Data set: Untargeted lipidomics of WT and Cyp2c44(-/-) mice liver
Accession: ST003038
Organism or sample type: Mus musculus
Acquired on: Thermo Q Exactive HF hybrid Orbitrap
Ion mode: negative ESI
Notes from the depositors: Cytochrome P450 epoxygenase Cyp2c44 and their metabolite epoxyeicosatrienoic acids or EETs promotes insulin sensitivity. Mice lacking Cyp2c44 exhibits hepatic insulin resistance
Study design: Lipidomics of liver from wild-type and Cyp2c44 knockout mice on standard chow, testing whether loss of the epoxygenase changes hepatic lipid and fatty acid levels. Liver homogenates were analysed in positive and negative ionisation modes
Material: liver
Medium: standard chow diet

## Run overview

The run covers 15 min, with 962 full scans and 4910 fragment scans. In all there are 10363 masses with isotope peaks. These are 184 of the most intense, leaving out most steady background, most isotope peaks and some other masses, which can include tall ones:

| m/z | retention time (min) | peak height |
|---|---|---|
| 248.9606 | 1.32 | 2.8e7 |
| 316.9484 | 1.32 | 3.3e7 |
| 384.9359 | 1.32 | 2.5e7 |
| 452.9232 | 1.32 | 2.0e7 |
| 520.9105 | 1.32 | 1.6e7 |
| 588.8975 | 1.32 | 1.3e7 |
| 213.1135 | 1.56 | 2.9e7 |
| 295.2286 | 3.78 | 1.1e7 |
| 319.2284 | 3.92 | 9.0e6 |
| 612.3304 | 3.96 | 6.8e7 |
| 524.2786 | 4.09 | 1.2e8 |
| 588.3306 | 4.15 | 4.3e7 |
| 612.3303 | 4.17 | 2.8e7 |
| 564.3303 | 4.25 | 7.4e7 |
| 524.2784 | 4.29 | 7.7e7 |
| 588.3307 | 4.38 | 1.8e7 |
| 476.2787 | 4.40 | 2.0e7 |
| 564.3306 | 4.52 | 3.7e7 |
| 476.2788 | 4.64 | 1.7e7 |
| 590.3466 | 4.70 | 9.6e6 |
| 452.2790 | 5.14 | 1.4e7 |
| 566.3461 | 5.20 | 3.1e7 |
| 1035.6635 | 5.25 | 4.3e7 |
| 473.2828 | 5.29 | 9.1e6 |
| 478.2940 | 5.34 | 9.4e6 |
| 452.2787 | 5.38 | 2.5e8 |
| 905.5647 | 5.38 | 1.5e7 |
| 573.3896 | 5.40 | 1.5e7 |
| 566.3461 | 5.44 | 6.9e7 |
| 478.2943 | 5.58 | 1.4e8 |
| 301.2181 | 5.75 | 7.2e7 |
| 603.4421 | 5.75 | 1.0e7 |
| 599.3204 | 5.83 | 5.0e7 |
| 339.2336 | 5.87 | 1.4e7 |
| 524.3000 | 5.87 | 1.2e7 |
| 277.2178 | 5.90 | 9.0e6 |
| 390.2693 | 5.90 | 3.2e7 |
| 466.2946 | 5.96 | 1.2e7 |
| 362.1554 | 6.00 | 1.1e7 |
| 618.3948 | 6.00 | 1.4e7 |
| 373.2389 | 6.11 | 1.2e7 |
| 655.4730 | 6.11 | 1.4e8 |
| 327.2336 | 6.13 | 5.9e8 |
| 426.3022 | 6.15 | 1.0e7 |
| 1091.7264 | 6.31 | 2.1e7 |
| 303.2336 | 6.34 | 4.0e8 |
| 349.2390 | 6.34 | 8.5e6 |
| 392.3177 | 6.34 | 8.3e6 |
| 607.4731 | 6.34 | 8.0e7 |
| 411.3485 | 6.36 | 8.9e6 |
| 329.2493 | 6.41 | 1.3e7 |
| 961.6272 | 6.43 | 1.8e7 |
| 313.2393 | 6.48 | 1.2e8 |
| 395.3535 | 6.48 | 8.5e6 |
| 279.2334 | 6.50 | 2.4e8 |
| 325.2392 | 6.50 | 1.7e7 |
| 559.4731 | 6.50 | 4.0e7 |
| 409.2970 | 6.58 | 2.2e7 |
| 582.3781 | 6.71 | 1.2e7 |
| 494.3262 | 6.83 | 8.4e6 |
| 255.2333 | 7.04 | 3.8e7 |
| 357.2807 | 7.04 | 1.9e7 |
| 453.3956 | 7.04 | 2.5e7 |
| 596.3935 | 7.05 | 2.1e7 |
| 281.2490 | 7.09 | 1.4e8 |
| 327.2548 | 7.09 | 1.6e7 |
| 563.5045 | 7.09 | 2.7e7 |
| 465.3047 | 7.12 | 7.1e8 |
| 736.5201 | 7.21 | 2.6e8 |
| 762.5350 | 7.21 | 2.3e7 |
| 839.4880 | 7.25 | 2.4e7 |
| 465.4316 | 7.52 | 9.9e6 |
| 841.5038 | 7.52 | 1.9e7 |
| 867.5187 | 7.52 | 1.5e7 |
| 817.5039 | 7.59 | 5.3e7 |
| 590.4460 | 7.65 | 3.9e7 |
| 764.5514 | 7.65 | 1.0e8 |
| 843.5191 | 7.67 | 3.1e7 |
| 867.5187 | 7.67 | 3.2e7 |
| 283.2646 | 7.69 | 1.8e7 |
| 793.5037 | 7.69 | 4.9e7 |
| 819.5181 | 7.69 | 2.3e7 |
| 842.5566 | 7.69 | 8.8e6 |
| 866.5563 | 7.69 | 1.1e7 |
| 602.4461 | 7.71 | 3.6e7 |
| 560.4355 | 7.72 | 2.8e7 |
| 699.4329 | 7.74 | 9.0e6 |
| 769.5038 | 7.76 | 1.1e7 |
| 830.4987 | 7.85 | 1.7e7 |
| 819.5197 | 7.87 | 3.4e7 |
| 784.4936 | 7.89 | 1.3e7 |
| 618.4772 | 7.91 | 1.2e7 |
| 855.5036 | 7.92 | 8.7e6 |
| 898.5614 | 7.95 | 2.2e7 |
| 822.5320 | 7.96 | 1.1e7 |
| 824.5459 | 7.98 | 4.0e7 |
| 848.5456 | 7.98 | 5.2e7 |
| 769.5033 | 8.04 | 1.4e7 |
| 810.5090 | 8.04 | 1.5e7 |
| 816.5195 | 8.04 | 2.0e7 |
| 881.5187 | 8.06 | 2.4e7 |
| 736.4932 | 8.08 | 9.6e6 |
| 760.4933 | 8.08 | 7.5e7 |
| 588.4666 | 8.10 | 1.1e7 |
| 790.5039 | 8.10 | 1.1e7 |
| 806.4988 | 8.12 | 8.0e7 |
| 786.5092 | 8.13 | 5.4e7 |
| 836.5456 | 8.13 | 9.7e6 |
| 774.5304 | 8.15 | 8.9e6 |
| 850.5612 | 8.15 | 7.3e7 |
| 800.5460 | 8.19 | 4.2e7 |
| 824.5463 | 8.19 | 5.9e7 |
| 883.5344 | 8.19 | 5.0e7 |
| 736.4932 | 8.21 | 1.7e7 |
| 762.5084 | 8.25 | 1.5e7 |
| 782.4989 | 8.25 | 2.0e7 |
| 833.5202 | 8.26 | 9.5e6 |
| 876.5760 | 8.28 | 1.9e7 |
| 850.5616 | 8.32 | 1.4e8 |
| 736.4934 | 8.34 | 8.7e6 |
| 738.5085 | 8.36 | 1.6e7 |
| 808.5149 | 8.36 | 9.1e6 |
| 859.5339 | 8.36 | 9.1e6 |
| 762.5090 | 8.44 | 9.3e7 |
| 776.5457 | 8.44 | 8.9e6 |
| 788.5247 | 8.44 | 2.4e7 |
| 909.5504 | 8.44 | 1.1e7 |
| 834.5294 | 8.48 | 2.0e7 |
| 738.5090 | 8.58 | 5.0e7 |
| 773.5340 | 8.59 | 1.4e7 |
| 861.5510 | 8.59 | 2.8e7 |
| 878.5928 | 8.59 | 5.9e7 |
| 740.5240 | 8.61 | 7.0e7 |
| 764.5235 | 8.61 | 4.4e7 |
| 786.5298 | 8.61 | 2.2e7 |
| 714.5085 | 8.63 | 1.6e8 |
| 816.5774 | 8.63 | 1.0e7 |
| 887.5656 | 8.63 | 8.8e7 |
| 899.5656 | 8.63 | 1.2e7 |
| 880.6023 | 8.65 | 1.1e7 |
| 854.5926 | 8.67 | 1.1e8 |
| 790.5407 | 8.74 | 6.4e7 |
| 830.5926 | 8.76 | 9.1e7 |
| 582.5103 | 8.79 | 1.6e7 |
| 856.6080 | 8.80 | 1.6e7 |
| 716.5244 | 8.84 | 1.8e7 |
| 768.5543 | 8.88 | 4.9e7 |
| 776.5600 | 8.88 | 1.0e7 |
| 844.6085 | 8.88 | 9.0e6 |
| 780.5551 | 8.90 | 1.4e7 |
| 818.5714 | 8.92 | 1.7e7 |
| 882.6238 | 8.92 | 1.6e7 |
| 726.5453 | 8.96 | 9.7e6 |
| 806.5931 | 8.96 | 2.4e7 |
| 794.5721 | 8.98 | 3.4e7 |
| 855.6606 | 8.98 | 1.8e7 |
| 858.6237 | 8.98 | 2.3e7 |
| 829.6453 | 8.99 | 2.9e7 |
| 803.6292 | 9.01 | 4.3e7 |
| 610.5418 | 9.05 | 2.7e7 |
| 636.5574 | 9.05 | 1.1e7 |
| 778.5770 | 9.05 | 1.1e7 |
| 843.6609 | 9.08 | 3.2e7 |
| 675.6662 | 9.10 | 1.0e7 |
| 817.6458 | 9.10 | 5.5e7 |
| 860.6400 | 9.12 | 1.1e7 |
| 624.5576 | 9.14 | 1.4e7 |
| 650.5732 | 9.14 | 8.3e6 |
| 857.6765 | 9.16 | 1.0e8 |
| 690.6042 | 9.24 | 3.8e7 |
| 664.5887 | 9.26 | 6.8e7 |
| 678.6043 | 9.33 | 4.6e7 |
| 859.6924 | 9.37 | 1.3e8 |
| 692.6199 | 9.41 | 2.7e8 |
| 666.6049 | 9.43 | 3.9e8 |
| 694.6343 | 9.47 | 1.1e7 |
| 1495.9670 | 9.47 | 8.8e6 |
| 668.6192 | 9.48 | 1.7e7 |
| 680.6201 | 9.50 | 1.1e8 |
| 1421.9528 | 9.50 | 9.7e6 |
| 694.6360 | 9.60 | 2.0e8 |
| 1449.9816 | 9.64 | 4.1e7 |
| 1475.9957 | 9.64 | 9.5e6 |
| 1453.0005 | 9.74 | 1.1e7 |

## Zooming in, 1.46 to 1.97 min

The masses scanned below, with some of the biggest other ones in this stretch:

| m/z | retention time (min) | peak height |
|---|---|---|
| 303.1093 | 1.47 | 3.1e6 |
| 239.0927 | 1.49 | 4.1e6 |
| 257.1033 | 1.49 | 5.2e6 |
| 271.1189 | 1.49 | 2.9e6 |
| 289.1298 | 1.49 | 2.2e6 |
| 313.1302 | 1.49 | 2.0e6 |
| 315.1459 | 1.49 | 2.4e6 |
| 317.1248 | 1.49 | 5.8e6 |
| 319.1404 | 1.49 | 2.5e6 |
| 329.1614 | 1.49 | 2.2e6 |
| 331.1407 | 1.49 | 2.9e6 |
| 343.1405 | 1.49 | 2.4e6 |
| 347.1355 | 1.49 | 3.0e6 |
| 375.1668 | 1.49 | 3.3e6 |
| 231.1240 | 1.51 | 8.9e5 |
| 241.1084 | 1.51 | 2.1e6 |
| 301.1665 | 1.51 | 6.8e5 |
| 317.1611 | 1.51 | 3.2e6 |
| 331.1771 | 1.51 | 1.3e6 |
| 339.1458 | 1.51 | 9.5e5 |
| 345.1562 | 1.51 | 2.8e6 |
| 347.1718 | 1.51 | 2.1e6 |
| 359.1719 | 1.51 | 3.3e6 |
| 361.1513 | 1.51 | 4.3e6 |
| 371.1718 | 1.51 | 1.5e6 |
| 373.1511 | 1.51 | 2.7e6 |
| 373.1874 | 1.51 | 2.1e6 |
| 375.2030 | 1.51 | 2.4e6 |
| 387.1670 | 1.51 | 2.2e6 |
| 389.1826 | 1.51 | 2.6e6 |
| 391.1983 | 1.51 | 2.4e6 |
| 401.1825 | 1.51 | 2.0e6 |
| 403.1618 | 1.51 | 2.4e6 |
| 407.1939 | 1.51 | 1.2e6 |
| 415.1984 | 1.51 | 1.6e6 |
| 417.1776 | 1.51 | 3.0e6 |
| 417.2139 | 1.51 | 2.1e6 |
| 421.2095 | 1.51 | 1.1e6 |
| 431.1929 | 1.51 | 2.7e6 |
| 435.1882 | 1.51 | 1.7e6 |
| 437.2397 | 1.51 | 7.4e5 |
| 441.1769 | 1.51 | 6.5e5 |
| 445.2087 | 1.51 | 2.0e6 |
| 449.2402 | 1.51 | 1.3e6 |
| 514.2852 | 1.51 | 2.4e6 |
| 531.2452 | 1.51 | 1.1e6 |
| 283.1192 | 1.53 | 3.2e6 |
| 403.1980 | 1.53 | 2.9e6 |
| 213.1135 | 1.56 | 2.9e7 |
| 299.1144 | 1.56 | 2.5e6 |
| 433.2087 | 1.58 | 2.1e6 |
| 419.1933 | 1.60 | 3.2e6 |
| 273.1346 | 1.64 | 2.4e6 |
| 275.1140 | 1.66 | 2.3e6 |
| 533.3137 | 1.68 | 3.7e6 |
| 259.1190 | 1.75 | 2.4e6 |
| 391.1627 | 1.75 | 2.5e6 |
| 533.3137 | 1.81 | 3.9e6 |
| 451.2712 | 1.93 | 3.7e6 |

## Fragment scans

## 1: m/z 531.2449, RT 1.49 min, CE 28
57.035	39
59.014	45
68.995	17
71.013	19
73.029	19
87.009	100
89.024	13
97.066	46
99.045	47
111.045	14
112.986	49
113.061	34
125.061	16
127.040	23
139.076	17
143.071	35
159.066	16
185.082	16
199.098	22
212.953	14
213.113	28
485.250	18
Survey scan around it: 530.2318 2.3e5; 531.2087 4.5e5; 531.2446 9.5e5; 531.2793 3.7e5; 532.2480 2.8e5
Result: Ion formula probably C25H39O12-. This spectrum alone may not be enough to confirm it. (p = 0.75) The spectrum may be mixed.
Peak assignments: m/z 213.113 C11H17O4-; m/z 199.098 C10H15O4-; m/z 185.082 C9H13O4-; m/z 159.066 C7H11O4-; m/z 143.071 C7H11O3-; m/z 139.076 C8H11O2-; m/z 127.040 C6H7O3-; m/z 125.061 C7H9O2-; m/z 113.061 C6H9O2-; m/z 111.045 C6H7O2-; m/z 99.045 C5H7O2-; m/z 97.066 C6H9O-; m/z 89.024 C3H5O3-; m/z 87.009 C3H3O3-; m/z 73.029 C3H5O2-; m/z 59.014 C2H3O2-; m/z 57.035 C3H5O-

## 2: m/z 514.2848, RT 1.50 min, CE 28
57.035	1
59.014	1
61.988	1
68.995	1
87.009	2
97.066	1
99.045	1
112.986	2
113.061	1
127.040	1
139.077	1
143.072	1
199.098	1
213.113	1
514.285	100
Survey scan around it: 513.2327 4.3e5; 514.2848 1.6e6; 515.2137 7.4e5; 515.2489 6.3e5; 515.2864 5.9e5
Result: By mass alone: 143.072 C7H11O3-, 127.040 C6H7O3-, 113.061 C6H9O2-, 99.045 C5H7O2-, 97.066 C6H9O-, 87.009 C3H3O3-, 59.014 C2H3O2-, 57.035 C3H5O-.

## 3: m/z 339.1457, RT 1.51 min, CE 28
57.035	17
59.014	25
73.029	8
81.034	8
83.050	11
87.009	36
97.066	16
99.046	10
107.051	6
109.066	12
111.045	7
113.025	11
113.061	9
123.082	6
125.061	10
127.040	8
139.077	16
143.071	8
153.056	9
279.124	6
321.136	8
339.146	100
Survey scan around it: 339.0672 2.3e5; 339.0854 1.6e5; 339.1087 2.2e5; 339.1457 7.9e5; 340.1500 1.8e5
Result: The ion is C17H23O7-. (p = 0.98).
Peak assignments: m/z 339.146 C17H23O7- (precursor); m/z 321.136 C17H21O6-; m/z 279.124 C15H19O5-; m/z 153.056 C8H9O3-; m/z 143.071 C7H11O3-; m/z 139.077 C8H11O2-; m/z 127.040 C6H7O3-; m/z 125.061 C7H9O2-; m/z 123.082 C8H11O-; m/z 113.061 C6H9O2-; m/z 113.025 C5H5O3-; m/z 111.045 C6H7O2-; m/z 109.066 C7H9O-; m/z 107.051 C7H7O-; m/z 99.046 C5H7O2-; m/z 97.066 C6H9O-; m/z 87.009 C3H3O3-; m/z 83.050 C5H7O-; m/z 81.034 C5H5O-; m/z 73.029 C3H5O2-; m/z 59.014 C2H3O2-; m/z 57.035 C3H5O-

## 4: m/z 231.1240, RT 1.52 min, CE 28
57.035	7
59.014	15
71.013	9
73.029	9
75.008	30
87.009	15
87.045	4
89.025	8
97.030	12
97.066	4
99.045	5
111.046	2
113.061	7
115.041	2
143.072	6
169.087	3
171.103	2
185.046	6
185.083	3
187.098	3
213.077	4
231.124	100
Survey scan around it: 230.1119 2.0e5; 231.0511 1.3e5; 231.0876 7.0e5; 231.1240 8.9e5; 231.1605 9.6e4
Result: The ion is C11H19O5-. (p = 0.97).
Peak assignments: m/z 231.124 C11H19O5- (precursor); m/z 187.098 C9H15O4-; m/z 185.083 C9H13O4-; m/z 171.103 C9H15O3-; m/z 169.087 C9H13O3-; m/z 143.072 C7H11O3-; m/z 115.041 C5H7O3-; m/z 113.061 C6H9O2-; m/z 111.046 C6H7O2-; m/z 99.045 C5H7O2-; m/z 97.066 C6H9O-; m/z 97.030 C5H5O2-; m/z 89.025 C3H5O3-; m/z 87.045 C4H7O2-; m/z 87.009 C3H3O3-; m/z 75.008 C2H3O3-; m/z 73.029 C3H5O2-; m/z 71.013 C3H3O2-; m/z 59.014 C2H3O2-; m/z 57.035 C3H5O-

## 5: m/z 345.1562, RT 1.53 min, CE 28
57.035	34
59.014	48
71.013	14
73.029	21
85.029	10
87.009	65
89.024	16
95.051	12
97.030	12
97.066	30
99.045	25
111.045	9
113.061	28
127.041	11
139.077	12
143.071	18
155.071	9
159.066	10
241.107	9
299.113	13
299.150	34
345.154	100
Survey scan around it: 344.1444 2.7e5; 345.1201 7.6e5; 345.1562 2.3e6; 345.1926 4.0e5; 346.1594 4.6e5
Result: The ion is C16H25O8-. (p = 0.94).
Peak assignments: m/z 345.154 C16H25O8- (precursor); m/z 299.150 C15H23O6-; m/z 299.113 C14H19O7-; m/z 159.066 C7H11O4-; m/z 155.071 C8H11O3-; m/z 143.071 C7H11O3-; m/z 139.077 C8H11O2-; m/z 127.041 C6H7O3-; m/z 113.061 C6H9O2-; m/z 111.045 C6H7O2-; m/z 99.045 C5H7O2-; m/z 97.066 C6H9O-; m/z 97.030 C5H5O2-; m/z 95.051 C6H7O-; m/z 89.024 C3H5O3-; m/z 87.009 C3H3O3-; m/z 85.029 C4H5O2-; m/z 73.029 C3H5O2-; m/z 71.013 C3H3O2-; m/z 59.014 C2H3O2-; m/z 57.035 C3H5O-

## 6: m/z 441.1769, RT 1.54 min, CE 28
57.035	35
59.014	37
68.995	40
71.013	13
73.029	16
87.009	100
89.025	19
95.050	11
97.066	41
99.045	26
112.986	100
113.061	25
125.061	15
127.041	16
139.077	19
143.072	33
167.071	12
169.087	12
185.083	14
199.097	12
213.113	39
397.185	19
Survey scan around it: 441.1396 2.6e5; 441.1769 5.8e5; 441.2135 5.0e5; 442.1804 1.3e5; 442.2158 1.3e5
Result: Ion formula probably C19H30NaO10-. Another ion of the same compound would help confirm this. (p = 0.59) The spectrum may be mixed.
Peak assignments: m/z 397.185 C18H30NaO8-; m/z 213.113 C11H17O4-; m/z 169.087 C9H13O3-; m/z 167.071 C9H11O3-; m/z 143.072 C7H11O3-; m/z 139.077 C8H11O2-; m/z 127.041 C6H7O3-; m/z 125.061 C7H9O2-; m/z 113.061 C6H9O2-; m/z 112.986 C2H2NaO4-; m/z 99.045 C5H7O2-; m/z 97.066 C6H9O-; m/z 95.050 C6H7O-; m/z 89.025 C3H5O3-; m/z 87.009 C3H3O3-; m/z 73.029 C3H5O2-; m/z 71.013 C3H3O2-; m/z 68.995 CH2NaO2-; m/z 59.014 C2H3O2-; m/z 57.035 C3H5O-

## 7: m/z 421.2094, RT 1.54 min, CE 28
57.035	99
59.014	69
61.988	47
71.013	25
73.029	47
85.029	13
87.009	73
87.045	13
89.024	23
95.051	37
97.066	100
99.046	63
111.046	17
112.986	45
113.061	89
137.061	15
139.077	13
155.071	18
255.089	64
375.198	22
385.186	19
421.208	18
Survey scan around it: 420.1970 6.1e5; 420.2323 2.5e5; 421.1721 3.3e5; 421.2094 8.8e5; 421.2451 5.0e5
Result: By mass alone: 155.071 C8H11O3-, 113.061 C6H9O2-, 111.046 C6H7O2-, 99.046 C5H7O2-, 97.066 C6H9O-, 95.051 C6H7O-, 89.024 C3H5O3-, 87.045 C4H7O2-, 87.009 C3H3O3-, 85.029 C4H5O2-, 59.014 C2H3O2-, 57.035 C3H5O-. Possible markers: 89.024 (lactate). Tentative formulas, best first: C20H29N4O6-, score 0.12. The spectrum may be mixed.

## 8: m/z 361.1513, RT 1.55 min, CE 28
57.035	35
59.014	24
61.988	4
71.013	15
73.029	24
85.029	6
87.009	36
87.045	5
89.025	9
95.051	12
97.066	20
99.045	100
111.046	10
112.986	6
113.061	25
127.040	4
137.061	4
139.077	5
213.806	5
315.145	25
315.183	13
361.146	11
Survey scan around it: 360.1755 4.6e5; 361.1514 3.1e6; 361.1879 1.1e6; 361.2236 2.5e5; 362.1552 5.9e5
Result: Ion formula probably C16H25O9-. (p = 0.58).
Peak assignments: m/z 315.145 C15H23O7-; m/z 139.077 C8H11O2-; m/z 127.040 C6H7O3-; m/z 113.061 C6H9O2-; m/z 111.046 C6H7O2-; m/z 99.045 C5H7O2-; m/z 97.066 C6H9O-; m/z 95.051 C6H7O-; m/z 89.025 C3H5O3-; m/z 87.045 C4H7O2-; m/z 87.009 C3H3O3-; m/z 85.029 C4H5O2-; m/z 73.029 C3H5O2-; m/z 71.013 C3H3O2-; m/z 59.014 C2H3O2-; m/z 57.035 C3H5O-

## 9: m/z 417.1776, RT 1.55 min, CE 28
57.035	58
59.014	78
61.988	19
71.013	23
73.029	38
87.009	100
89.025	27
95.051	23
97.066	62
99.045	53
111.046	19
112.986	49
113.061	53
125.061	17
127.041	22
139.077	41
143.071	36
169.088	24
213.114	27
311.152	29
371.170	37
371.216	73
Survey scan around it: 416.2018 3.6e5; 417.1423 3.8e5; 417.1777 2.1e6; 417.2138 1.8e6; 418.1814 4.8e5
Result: Ion formula probably C19H29O10-. (p = 0.81) The spectrum may be mixed.
Peak assignments: m/z 311.152 C16H23O6-; m/z 213.114 C11H17O4-; m/z 169.088 C9H13O3-; m/z 143.071 C7H11O3-; m/z 139.077 C8H11O2-; m/z 127.041 C6H7O3-; m/z 125.061 C7H9O2-; m/z 113.061 C6H9O2-; m/z 111.046 C6H7O2-; m/z 99.045 C5H7O2-; m/z 97.066 C6H9O-; m/z 95.051 C6H7O-; m/z 89.025 C3H5O3-; m/z 87.009 C3H3O3-; m/z 73.029 C3H5O2-; m/z 71.013 C3H3O2-; m/z 59.014 C2H3O2-; m/z 57.035 C3H5O-

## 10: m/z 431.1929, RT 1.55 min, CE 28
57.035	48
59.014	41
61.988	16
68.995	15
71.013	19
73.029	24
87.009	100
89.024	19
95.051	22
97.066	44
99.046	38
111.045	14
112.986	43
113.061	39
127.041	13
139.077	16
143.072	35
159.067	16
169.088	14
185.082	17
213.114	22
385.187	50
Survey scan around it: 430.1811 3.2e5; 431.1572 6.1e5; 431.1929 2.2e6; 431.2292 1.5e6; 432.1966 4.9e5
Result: The ion is C20H31O10-. (p = 0.97).
Peak assignments: m/z 385.187 C19H29O8-; m/z 213.114 C11H17O4-; m/z 185.082 C9H13O4-; m/z 169.088 C9H13O3-; m/z 159.067 C7H11O4-; m/z 143.072 C7H11O3-; m/z 139.077 C8H11O2-; m/z 127.041 C6H7O3-; m/z 113.061 C6H9O2-; m/z 111.045 C6H7O2-; m/z 99.046 C5H7O2-; m/z 97.066 C6H9O-; m/z 95.051 C6H7O-; m/z 89.024 C3H5O3-; m/z 87.009 C3H3O3-; m/z 73.029 C3H5O2-; m/z 71.013 C3H3O2-; m/z 59.014 C2H3O2-; m/z 57.035 C3H5O-

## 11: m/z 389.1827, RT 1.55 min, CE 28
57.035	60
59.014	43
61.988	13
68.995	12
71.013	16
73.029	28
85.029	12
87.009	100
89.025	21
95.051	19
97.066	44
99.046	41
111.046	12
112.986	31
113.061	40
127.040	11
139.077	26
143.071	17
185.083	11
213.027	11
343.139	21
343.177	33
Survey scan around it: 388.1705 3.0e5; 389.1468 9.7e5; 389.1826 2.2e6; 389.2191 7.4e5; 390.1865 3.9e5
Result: The ion is C18H29O9-. (p = 1.00).
Peak assignments: m/z 343.177 C17H27O7-; m/z 343.139 C16H23O8-; m/z 185.083 C9H13O4-; m/z 143.071 C7H11O3-; m/z 139.077 C8H11O2-; m/z 127.040 C6H7O3-; m/z 113.061 C6H9O2-; m/z 111.046 C6H7O2-; m/z 99.046 C5H7O2-; m/z 97.066 C6H9O-; m/z 95.051 C6H7O-; m/z 89.025 C3H5O3-; m/z 87.009 C3H3O3-; m/z 85.029 C4H5O2-; m/z 73.029 C3H5O2-; m/z 71.013 C3H3O2-; m/z 59.014 C2H3O2-; m/z 57.035 C3H5O-

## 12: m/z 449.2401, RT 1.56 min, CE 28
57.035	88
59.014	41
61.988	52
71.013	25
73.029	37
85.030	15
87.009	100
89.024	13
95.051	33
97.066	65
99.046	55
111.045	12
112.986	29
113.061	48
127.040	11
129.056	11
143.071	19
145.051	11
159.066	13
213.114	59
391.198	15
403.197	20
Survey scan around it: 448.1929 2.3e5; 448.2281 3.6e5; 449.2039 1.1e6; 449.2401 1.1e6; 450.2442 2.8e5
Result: Ion formula probably C21H37O10-. This spectrum alone may not be enough to confirm it. (p = 0.70) The spectrum may be mixed.
Peak assignments: m/z 403.197 C19H31O9-; m/z 391.198 C18H31O9-; m/z 213.114 C11H17O4-; m/z 159.066 C7H11O4-; m/z 145.051 C6H9O4-; m/z 143.071 C7H11O3-; m/z 129.056 C6H9O3-; m/z 127.040 C6H7O3-; m/z 113.061 C6H9O2-; m/z 111.045 C6H7O2-; m/z 99.046 C5H7O2-; m/z 97.066 C6H9O-; m/z 95.051 C6H7O-; m/z 89.024 C3H5O3-; m/z 87.009 C3H3O3-; m/z 85.030 C4H5O2-; m/z 73.029 C3H5O2-; m/z 71.013 C3H3O2-; m/z 59.014 C2H3O2-; m/z 57.035 C3H5O-

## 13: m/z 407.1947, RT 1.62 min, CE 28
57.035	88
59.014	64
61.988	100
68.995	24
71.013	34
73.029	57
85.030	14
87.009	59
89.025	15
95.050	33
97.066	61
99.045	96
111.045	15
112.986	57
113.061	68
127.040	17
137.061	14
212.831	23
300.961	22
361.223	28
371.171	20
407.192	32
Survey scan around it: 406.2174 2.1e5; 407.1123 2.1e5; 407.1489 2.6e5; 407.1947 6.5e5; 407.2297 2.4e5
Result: By mass alone: 127.040 C6H7O3-, 113.061 C6H9O2-, 111.045 C6H7O2-, 99.045 C5H7O2-, 97.066 C6H9O-, 95.050 C6H7O-, 89.025 C3H5O3-, 87.009 C3H3O3-, 85.030 C4H5O2-, 59.014 C2H3O2-, 57.035 C3H5O-. Possible markers: 89.025 (lactate). Tentative formulas, best first: C19H27N4O6-, score 0.09. The spectrum may be mixed.

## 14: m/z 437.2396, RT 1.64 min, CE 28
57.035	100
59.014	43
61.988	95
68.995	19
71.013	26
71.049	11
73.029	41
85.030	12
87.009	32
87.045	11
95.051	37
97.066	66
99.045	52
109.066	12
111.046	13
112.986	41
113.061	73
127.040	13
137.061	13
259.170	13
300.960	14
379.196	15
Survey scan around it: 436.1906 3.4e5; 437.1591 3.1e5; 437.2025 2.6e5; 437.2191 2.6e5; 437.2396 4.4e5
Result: Ion formula probably C20H37O10-. Another ion of the same compound would help confirm this. (p = 0.76) The spectrum may be mixed.
Peak assignments: m/z 379.196 C17H31O9-; m/z 259.170 C17H23O2-; m/z 137.061 C8H9O2-; m/z 127.040 C6H7O3-; m/z 113.061 C6H9O2-; m/z 111.046 C6H7O2-; m/z 109.066 C7H9O-; m/z 99.045 C5H7O2-; m/z 97.066 C6H9O-; m/z 95.051 C6H7O-; m/z 87.045 C4H7O2-; m/z 87.009 C3H3O3-; m/z 85.030 C4H5O2-; m/z 73.029 C3H5O2-; m/z 71.049 C4H7O-; m/z 71.013 C3H3O2-; m/z 59.014 C2H3O2-; m/z 57.035 C3H5O-

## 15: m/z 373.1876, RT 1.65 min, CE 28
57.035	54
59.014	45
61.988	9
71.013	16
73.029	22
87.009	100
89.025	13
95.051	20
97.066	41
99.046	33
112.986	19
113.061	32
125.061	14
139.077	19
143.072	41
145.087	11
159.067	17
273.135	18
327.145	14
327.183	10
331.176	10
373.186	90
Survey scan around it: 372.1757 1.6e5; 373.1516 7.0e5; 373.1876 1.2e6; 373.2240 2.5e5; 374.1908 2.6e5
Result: The ion is C18H29O8-. This scan alone may not settle the call. (p = 0.97) The spectrum may be mixed.
Peak assignments: m/z 373.186 C18H29O8- (precursor); m/z 331.176 C16H27O7-; m/z 327.183 C17H27O6-; m/z 327.145 C16H23O7-; m/z 273.135 C13H21O6-; m/z 159.067 C7H11O4-; m/z 145.087 C7H13O3-; m/z 143.072 C7H11O3-; m/z 139.077 C8H11O2-; m/z 125.061 C7H9O2-; m/z 113.061 C6H9O2-; m/z 99.046 C5H7O2-; m/z 97.066 C6H9O-; m/z 95.051 C6H7O-; m/z 89.025 C3H5O3-; m/z 87.009 C3H3O3-; m/z 73.029 C3H5O2-; m/z 71.013 C3H3O2-; m/z 59.014 C2H3O2-; m/z 57.035 C3H5O-

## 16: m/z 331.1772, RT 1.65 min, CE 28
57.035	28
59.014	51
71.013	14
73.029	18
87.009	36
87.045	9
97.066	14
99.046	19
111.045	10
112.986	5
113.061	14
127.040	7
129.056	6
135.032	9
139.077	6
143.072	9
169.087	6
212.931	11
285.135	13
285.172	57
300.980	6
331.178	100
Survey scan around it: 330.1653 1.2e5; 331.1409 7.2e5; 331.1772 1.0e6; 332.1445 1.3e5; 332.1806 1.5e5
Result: Ion formula probably C16H27O7-. (p = 0.59).
Peak assignments: m/z 331.178 C16H27O7- (precursor); m/z 285.172 C15H25O5-; m/z 285.135 C14H21O6-; m/z 169.087 C9H13O3-; m/z 143.072 C7H11O3-; m/z 139.077 C8H11O2-; m/z 129.056 C6H9O3-; m/z 127.040 C6H7O3-; m/z 113.061 C6H9O2-; m/z 111.045 C6H7O2-; m/z 99.046 C5H7O2-; m/z 97.066 C6H9O-; m/z 87.045 C4H7O2-; m/z 87.009 C3H3O3-; m/z 73.029 C3H5O2-; m/z 71.013 C3H3O2-; m/z 59.014 C2H3O2-; m/z 57.035 C3H5O-

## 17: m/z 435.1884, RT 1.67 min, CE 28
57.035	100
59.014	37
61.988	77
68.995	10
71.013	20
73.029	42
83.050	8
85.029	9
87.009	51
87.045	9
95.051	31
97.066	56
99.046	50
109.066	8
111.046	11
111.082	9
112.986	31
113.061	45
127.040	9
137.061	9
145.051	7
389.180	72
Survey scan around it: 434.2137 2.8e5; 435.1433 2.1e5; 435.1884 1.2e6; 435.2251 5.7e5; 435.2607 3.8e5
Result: Ion formula probably C19H31O11-. Another ion of the same compound would help confirm this. (p = 0.75) The spectrum may be mixed.
Peak assignments: m/z 145.051 C6H9O4-; m/z 137.061 C8H9O2-; m/z 127.040 C6H7O3-; m/z 113.061 C6H9O2-; m/z 111.082 C7H11O-; m/z 111.046 C6H7O2-; m/z 109.066 C7H9O-; m/z 99.046 C5H7O2-; m/z 97.066 C6H9O-; m/z 95.051 C6H7O-; m/z 87.045 C4H7O2-; m/z 87.009 C3H3O3-; m/z 85.029 C4H5O2-; m/z 83.050 C5H7O-; m/z 73.029 C3H5O2-; m/z 71.013 C3H3O2-; m/z 59.014 C2H3O2-; m/z 57.035 C3H5O-

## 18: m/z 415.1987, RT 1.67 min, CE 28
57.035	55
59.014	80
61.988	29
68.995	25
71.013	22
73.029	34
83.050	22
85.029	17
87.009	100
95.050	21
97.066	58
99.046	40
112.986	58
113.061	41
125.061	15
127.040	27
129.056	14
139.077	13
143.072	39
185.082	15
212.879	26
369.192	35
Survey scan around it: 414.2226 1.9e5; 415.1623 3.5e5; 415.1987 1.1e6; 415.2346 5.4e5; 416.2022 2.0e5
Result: Ion formula probably C20H31O9-. Another ion of the same compound would help confirm this. (p = 0.88) The spectrum may be mixed.
Peak assignments: m/z 369.192 C19H29O7-; m/z 185.082 C9H13O4-; m/z 143.072 C7H11O3-; m/z 139.077 C8H11O2-; m/z 129.056 C6H9O3-; m/z 127.040 C6H7O3-; m/z 125.061 C7H9O2-; m/z 113.061 C6H9O2-; m/z 99.046 C5H7O2-; m/z 97.066 C6H9O-; m/z 95.050 C6H7O-; m/z 87.009 C3H3O3-; m/z 85.029 C4H5O2-; m/z 83.050 C5H7O-; m/z 73.029 C3H5O2-; m/z 71.013 C3H3O2-; m/z 59.014 C2H3O2-; m/z 57.035 C3H5O-

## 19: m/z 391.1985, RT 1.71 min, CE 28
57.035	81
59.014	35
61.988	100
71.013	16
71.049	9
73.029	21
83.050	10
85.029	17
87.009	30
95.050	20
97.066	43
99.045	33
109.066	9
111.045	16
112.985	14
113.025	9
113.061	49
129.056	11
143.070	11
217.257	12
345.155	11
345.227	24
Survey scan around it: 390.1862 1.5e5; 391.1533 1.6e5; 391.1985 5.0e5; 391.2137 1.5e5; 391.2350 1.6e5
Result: By mass alone: 129.056 C6H9O3-, 113.061 C6H9O2-, 113.025 C5H5O3-, 111.045 C6H7O2-, 109.066 C7H9O-, 99.045 C5H7O2-, 97.066 C6H9O-, 95.050 C6H7O-, 87.009 C3H3O3-, 85.029 C4H5O2-, 59.014 C2H3O2-, 57.035 C3H5O-. The spectrum may be mixed.

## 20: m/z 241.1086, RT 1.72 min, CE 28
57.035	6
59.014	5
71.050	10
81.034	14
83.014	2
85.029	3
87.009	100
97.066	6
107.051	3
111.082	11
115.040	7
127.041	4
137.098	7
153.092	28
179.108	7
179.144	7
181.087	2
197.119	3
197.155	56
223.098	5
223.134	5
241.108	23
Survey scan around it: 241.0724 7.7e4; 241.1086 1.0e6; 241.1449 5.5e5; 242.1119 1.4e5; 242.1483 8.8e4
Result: The ion is C12H17O5-. (p = 0.99).
Peak assignments: m/z 241.108 C12H17O5- (precursor); m/z 223.098 C12H15O4-; m/z 179.108 C11H15O2-; m/z 153.092 C9H13O2-; m/z 137.098 C9H13O-; m/z 127.041 C6H7O3-; m/z 115.040 C5H7O3-; m/z 111.082 C7H11O-; m/z 97.066 C6H9O-; m/z 87.009 C3H3O3-; m/z 81.034 C5H5O-; m/z 71.050 C4H7O-; m/z 59.014 C2H3O2-; m/z 57.035 C3H5O-

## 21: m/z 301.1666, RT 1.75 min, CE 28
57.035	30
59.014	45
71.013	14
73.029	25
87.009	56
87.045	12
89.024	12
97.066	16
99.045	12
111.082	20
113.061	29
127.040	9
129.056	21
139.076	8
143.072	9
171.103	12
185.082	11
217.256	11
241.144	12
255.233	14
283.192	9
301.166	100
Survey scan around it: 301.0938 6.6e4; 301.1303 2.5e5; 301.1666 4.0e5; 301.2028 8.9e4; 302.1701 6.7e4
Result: The ion is C15H25O6-. (p = 0.99).
Peak assignments: m/z 301.166 C15H25O6- (precursor); m/z 241.144 C13H21O4-; m/z 185.082 C9H13O4-; m/z 171.103 C9H15O3-; m/z 143.072 C7H11O3-; m/z 139.076 C8H11O2-; m/z 129.056 C6H9O3-; m/z 127.040 C6H7O3-; m/z 113.061 C6H9O2-; m/z 111.082 C7H11O-; m/z 99.045 C5H7O2-; m/z 97.066 C6H9O-; m/z 89.024 C3H5O3-; m/z 87.045 C4H7O2-; m/z 87.009 C3H3O3-; m/z 73.029 C3H5O2-; m/z 71.013 C3H3O2-; m/z 59.014 C2H3O2-; m/z 57.035 C3H5O-

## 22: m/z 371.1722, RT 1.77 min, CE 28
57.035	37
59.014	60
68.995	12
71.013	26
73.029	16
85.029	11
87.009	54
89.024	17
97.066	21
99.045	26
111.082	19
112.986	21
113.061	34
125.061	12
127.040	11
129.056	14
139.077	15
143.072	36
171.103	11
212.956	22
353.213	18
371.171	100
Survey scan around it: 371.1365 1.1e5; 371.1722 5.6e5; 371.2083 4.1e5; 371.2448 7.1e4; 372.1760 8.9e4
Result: This mass peaks at the same time as that of scan 10, and the two masses fit one molecule, C18H28O8, as [M+CH3COO]- there and [M-H]- here. So this ion is probably C18H27O8-.
Peak assignments: m/z 371.171 C18H27O8- (precursor); m/z 171.103 C9H15O3-; m/z 143.072 C7H11O3-; m/z 139.077 C8H11O2-; m/z 129.056 C6H9O3-; m/z 127.040 C6H7O3-; m/z 125.061 C7H9O2-; m/z 113.061 C6H9O2-; m/z 111.082 C7H11O-; m/z 99.045 C5H7O2-; m/z 97.066 C6H9O-; m/z 89.024 C3H5O3-; m/z 87.009 C3H3O3-; m/z 85.029 C4H5O2-; m/z 73.029 C3H5O2-; m/z 71.013 C3H3O2-; m/z 59.014 C2H3O2-; m/z 57.035 C3H5O-

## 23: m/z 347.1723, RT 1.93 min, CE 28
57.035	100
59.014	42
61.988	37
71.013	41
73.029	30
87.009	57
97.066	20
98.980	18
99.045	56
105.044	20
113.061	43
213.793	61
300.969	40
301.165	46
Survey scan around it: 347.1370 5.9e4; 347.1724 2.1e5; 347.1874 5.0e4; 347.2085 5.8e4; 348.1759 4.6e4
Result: By mass alone: 113.061 C6H9O2-, 99.045 C5H7O2-, 87.009 C3H3O3-, 59.014 C2H3O2-, 57.035 C3H5O-. The spectrum may be mixed.

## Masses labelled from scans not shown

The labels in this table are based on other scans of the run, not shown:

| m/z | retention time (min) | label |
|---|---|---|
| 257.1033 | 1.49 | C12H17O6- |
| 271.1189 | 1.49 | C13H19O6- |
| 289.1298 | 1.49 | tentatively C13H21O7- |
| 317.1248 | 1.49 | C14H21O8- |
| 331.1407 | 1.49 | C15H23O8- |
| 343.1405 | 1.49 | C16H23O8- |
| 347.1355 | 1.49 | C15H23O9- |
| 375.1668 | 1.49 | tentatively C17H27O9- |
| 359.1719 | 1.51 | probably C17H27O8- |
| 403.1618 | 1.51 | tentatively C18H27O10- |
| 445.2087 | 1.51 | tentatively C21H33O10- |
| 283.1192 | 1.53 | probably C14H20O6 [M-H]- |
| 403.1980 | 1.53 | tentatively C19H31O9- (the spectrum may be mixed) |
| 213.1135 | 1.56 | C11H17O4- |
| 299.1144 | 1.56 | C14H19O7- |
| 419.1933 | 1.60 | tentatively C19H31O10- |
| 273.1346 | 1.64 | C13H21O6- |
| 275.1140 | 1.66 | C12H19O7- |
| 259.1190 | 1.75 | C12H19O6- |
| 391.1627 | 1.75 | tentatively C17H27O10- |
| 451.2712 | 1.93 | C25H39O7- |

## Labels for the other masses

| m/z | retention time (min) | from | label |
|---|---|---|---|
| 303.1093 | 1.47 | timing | probably [M+HCOO]- of the molecule that gives 257.1033 (C12H18O6) |
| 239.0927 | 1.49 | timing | probably [M-H-H2O]- of the molecule that gives 257.1033 (C12H18O6) |
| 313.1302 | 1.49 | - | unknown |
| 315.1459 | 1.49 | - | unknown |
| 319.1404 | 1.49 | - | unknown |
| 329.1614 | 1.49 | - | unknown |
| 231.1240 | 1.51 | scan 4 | C11H19O5- |
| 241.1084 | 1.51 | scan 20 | C12H17O5- |
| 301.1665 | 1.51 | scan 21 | C15H25O6- |
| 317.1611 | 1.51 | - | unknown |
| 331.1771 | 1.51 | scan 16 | tentatively C16H27O7- |
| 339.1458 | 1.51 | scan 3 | C17H23O7- |
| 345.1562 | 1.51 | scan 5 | C16H25O8- |
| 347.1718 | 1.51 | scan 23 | unknown |
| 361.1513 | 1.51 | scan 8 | tentatively C16H25O9- |
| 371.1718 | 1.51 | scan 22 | probably C18H27O8- |
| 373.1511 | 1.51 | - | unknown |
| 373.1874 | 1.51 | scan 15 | probably C18H29O8- (the spectrum may be mixed) |
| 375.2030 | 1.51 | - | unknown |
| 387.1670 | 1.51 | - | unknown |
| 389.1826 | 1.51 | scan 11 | C18H29O9- |
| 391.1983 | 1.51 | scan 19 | unknown |
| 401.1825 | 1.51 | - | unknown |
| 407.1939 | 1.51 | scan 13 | unknown |
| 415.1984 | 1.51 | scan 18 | tentatively C20H31O9- (the spectrum may be mixed) |
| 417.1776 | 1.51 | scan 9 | tentatively C19H29O10- (the spectrum may be mixed) |
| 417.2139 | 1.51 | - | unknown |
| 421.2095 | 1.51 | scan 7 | unknown |
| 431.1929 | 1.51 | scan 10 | C20H31O10- |
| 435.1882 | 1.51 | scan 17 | tentatively C19H31O11- (the spectrum may be mixed) |
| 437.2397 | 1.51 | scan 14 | tentatively C20H37O10- (the spectrum may be mixed) |
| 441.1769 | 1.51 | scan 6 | tentatively C19H30NaO10- (the spectrum may be mixed) |
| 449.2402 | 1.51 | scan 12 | tentatively C21H37O10- (the spectrum may be mixed) |
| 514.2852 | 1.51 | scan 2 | unknown |
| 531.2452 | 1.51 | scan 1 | tentatively C25H39O12- (the spectrum may be mixed) |
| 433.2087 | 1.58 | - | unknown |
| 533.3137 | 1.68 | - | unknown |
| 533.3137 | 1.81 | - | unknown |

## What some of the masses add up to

- At 1.49 min, 3 masses probably come from one molecule, C12H18O6: 257.1033 [M-H]-, 303.1093 [M+HCOO]- and 239.0927 [M-H-H2O]-.